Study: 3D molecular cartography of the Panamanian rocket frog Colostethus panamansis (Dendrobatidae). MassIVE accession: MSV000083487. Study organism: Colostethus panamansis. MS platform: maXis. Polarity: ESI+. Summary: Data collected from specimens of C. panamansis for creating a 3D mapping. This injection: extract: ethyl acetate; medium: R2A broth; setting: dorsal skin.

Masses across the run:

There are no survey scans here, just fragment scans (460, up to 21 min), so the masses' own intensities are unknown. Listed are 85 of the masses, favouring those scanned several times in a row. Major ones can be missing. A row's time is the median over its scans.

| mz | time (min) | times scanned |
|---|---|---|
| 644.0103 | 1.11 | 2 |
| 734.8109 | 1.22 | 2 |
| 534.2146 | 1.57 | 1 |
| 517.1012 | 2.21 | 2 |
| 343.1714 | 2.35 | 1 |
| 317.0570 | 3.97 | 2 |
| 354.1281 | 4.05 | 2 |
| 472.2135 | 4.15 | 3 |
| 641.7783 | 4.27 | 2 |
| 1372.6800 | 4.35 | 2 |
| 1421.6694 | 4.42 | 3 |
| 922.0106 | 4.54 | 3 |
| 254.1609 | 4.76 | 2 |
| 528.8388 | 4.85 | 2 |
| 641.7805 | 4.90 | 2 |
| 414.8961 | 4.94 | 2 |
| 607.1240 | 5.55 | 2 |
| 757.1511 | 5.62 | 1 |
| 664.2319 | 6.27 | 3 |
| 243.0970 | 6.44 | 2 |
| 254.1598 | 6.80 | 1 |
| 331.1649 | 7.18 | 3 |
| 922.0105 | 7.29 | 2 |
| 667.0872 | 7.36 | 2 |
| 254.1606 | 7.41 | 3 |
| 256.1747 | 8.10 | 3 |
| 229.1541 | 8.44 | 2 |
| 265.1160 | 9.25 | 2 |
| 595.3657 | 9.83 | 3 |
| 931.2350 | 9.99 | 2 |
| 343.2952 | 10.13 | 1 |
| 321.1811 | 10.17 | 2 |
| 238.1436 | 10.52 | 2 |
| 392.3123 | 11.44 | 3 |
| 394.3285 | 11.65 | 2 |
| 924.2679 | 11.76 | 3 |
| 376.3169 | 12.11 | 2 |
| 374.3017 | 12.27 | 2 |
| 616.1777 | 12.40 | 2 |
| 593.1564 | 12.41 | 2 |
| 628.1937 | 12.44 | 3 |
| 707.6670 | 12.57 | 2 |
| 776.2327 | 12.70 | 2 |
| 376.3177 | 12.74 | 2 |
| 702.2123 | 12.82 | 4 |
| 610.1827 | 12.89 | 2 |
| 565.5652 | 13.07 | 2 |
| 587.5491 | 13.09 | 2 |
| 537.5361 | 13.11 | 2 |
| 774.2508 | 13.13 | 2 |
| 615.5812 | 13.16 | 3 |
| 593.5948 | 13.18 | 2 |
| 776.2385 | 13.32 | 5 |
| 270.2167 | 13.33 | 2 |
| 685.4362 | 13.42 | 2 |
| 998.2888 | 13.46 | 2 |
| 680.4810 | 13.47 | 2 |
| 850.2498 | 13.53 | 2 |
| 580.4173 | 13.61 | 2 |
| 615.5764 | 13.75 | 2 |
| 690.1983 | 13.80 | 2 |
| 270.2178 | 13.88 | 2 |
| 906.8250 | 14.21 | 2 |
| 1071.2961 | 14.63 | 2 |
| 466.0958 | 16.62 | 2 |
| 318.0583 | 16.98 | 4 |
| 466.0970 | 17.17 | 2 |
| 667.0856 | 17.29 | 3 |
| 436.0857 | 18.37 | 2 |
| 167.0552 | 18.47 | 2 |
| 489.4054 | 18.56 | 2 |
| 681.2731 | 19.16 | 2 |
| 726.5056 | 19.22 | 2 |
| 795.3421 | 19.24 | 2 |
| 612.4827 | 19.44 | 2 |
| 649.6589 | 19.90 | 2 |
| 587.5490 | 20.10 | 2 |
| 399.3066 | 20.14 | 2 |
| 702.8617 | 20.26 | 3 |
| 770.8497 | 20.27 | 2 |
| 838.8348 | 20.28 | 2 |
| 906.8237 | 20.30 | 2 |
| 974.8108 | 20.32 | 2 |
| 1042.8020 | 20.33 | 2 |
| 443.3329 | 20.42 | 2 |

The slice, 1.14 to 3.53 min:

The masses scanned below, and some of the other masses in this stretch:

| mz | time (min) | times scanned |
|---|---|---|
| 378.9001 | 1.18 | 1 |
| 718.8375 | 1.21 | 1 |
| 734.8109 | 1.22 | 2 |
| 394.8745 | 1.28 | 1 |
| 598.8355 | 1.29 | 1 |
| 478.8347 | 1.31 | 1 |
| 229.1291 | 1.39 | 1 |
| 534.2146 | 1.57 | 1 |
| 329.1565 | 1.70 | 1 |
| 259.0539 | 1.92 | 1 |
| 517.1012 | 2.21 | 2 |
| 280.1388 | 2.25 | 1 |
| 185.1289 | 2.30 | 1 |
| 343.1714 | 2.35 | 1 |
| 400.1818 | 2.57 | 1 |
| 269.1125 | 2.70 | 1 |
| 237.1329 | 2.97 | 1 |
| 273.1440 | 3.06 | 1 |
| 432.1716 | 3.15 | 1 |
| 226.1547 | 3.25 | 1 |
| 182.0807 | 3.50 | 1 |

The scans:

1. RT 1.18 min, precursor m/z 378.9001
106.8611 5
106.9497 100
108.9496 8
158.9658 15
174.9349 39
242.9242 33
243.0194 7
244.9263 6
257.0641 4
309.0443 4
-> Likely inorganic or metal-containing ion.

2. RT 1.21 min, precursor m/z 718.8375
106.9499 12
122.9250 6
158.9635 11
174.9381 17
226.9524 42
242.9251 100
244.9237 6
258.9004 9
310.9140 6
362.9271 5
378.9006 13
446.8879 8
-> Reads as salt cluster ion (C10H10O20Na10K+).

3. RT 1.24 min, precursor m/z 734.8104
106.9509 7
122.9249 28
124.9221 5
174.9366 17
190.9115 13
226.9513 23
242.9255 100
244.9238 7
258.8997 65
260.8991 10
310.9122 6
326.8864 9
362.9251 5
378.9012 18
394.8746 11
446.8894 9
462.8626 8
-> Reads as salt cluster ion (C10O10F15Na4K2+).

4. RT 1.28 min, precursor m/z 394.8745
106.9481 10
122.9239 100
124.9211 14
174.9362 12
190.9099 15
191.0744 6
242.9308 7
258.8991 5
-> Likely inorganic or metal-containing ion.

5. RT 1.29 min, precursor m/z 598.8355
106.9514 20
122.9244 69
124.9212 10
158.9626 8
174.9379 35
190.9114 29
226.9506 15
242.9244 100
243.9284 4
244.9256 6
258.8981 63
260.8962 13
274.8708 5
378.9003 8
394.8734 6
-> Likely inorganic or metal-containing ion.

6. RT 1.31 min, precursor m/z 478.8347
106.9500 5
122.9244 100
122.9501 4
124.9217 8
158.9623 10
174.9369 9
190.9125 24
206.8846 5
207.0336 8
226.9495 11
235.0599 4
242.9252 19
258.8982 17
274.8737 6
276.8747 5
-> Likely inorganic or metal-containing ion.

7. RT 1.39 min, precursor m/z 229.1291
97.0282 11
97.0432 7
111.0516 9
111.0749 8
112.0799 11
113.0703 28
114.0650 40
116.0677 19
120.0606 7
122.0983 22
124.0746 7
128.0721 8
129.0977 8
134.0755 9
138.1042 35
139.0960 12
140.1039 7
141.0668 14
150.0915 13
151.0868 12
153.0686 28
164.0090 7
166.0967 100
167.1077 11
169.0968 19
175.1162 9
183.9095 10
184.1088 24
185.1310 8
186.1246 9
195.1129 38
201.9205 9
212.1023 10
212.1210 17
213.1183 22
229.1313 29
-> Neutral losses: CH3NO to 184.1088.

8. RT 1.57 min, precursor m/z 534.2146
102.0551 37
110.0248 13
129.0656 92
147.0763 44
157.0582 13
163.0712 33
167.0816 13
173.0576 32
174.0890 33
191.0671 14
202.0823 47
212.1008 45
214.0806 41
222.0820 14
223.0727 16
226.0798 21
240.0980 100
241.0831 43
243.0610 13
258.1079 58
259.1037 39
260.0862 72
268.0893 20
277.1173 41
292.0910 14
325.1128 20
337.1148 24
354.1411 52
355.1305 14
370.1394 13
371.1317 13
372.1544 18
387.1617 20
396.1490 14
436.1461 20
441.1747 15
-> By mass alone: 102.0551 C4H8NO2+.

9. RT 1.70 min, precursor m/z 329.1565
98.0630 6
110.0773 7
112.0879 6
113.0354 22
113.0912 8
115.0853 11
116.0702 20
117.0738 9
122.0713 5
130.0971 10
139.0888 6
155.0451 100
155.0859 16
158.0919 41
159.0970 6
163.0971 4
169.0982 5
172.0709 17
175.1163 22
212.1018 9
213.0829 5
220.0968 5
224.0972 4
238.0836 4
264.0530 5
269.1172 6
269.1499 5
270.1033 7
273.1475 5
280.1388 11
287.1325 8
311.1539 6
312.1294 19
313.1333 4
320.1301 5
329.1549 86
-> Neutral losses: NH3 to 312.1294. By mass alone: 116.0702 C5H10NO2+, 115.0853 C5H11N2O+.

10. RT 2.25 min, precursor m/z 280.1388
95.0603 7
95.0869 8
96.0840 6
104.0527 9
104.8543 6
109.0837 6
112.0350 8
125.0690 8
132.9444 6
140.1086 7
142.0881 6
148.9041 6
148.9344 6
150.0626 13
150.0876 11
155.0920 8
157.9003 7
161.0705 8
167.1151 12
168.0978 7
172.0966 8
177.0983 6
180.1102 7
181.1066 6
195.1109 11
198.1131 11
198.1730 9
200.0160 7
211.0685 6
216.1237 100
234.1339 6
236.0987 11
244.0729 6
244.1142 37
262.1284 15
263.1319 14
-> C11H22NO7+; most likely C11H21NO7 as [M+H]+. No structure assigned. Class: Carboxylic acids and derivatives. A better scan would help confirm this.
Ranked candidates for C11H21NO7 [M+H]+:
20% CC(C)C(NCC(=O)C(O)C(O)C(O)CO)C(=O)O
18% N-(1-Deoxy-1-fructosyl)valine, CC(C)C(NCC1(O)OC(CO)C(O)C1O)C(=O)O
17% N-(1-deoxy-fructopyranos-1-yl)-valine betaine, CC(C)C(NCC1(O)OCC(O)C(O)C1O)C(=O)O
7% CC(C)C(NC(C=O)C(O)C(O)C(O)CO)C(=O)O
38% other
Peaks:
95.0869: C7H11+ loss of C4H11NO7
140.1086: C8H14NO+ loss of C3H8O6
142.0881: C7H12NO2+ loss of C4H10O5
172.0966: C8H14NO3+ loss of C3H8O4
181.1066: C7H17O5+ loss of C4H5NO2
198.1131: C10H16NO3+
216.1237: C10H18NO4+ loss of CH2O2 + H2O
234.1339: C10H20NO5+ loss of CH2O2
262.1284: C11H20NO6+ loss of H2O

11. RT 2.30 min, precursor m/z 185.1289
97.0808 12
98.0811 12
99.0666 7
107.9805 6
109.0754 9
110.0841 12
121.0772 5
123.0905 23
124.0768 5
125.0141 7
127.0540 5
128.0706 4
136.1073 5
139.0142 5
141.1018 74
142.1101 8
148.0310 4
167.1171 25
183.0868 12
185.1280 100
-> C9H17N2O2+; most likely C9H16N2O2 as [M+H]+. No structure assigned.
Peaks:
109.0754: C6H9N2+ loss of C3H8O2
121.0772: C7H9N2+
123.0905: C7H11N2+ loss of C2H6O2
124.0768: C7H10NO+ loss of C2H7NO
128.0706: C6H10NO2+ loss of C3H7N
141.1018: C7H13N2O+ loss of C2H4O
167.1171: C9H15N2O+ loss of H2O
185.1280: precursor

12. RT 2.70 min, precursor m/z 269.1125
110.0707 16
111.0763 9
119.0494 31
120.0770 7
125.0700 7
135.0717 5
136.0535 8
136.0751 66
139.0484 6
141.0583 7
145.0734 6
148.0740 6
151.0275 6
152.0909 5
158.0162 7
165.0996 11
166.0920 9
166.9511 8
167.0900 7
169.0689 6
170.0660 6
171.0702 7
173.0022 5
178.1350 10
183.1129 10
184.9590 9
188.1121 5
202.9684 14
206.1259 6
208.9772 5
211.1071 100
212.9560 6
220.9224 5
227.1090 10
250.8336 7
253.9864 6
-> Neutral losses: C3H2O3 to 183.1129. Tentative formulas, best first: C12H17N2O5+, score 0.23.

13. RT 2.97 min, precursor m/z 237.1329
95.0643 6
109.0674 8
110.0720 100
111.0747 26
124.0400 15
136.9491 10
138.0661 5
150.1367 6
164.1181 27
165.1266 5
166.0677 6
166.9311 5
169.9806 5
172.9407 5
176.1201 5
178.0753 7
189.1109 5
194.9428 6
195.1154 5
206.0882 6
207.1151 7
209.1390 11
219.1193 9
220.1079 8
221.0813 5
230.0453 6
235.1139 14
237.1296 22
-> Ion formula probably C11H17N4O2+.
Ranked candidates for C11H18N4O3 [M+H-H2O]+:
21% histidyl-dl-valine, CC(C)C(NC(=O)C(N)Cc1cnc[nH]1)C(=O)O
79% other
Peaks:
110.0720: C5H8N3+ loss of C6H9NO2
124.0400: C6H6NO2+ loss of C5H11N3
138.0661: C6H8N3O+ loss of C5H9NO
164.1181: C9H14N3+ loss of C2H3NO2
176.1201: C10H14N3+ loss of CH3NO2
209.1390: C10H17N4O+ loss of CO
220.1079: C11H14N3O2+ loss of NH3

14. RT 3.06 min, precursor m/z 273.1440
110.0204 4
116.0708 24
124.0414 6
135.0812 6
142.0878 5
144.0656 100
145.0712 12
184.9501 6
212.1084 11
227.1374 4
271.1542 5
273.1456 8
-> Ion formula probably C12H21N2O5+. Class: Carboxylic acids and derivatives.
Peaks:
116.0708: C5H10NO2+ loss of C7H11NO3
135.0812: C9H11O+ loss of C3H10N2O4
142.0878: C7H12NO2+ loss of C5H9NO3
144.0656: C6H10NO3+ loss of C6H11NO2
227.1374: C11H19N2O3+ loss of CH2O2
273.1456: precursor

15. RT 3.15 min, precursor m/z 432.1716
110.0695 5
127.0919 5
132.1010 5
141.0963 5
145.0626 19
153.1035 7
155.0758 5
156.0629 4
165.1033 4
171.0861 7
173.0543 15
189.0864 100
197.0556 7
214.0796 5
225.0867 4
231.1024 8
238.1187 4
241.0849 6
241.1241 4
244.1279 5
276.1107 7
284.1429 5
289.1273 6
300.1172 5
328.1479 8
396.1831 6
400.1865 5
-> Unknown.

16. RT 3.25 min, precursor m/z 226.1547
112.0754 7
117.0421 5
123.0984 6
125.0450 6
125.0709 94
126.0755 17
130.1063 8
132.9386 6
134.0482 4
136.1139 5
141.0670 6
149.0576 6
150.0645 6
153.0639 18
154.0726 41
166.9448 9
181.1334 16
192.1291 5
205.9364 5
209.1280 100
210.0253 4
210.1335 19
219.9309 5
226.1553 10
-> C11H20N3O2+; most likely C11H19N3O2 as [M+H]+. No structure assigned. A better scan would help confirm this.
Peaks:
112.0754: C6H10NO+ loss of C5H10N2O
125.0709: C6H9N2O+ loss of C5H11NO
136.1139: C9H14N+ loss of C2H6N2O2
141.0670: C6H9N2O2+ loss of C5H11N
181.1334: C10H17N2O+ loss of CH3NO
209.1280: C11H17N2O2+ loss of NH3
226.1553: precursor

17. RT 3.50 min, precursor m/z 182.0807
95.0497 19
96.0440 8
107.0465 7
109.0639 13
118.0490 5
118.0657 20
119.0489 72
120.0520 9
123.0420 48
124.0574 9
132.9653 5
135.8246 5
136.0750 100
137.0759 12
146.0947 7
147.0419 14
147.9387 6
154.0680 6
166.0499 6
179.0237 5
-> Tyrosine, NC(Cc1ccc(O)cc1)C(=O)O; C9H11NO3, [M+H]+. No standard was run. Class: Carboxylic acids and derivatives.
Ranked candidates for C9H11NO3 [M+H]+:
93% Tyrosine, NC(Cc1ccc(O)cc1)C(=O)O
7% other
Peaks:
95.0497: C6H7O+ (*c1ccc(O)cc1)
96.0440: C5H6NO+ loss of C4H6O2
109.0639: C7H9O+ (*Cc1ccc(O)cc1)
118.0490: C4H8NO3+ loss of C5H4
118.0657: C8H8N+ loss of CH2O2 + H2O
119.0489: C8H7O+ loss of CH5NO2
136.0750: C8H10NO+ tyrosine immonium
166.0499: C8H8NO3+ loss of CH4

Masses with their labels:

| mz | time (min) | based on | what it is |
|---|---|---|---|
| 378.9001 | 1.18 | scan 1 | probably an inorganic or metal-containing ion |
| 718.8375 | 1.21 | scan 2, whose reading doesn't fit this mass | unassigned |
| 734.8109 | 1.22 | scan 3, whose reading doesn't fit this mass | unassigned |
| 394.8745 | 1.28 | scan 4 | probably an inorganic or metal-containing ion |
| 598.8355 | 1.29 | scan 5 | probably an inorganic or metal-containing ion |
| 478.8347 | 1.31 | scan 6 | probably an inorganic or metal-containing ion |
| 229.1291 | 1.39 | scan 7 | unassigned |
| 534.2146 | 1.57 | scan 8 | unassigned |
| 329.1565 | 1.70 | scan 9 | unassigned |
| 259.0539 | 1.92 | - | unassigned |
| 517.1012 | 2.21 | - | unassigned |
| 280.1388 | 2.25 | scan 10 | probably C11H21NO7 [M+H]+ |
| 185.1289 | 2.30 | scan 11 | probably C9H16N2O2 [M+H]+ |
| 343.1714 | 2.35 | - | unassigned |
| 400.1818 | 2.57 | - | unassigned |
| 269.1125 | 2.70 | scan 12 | unassigned |
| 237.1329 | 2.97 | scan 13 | tentatively C11H17N4O2+ |
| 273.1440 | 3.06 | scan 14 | tentatively C12H21N2O5+ |
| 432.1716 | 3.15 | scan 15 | unassigned |
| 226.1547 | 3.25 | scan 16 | probably C11H19N3O2 [M+H]+ |
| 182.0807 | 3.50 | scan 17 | Tyrosine, C9H11NO3 [M+H]+ |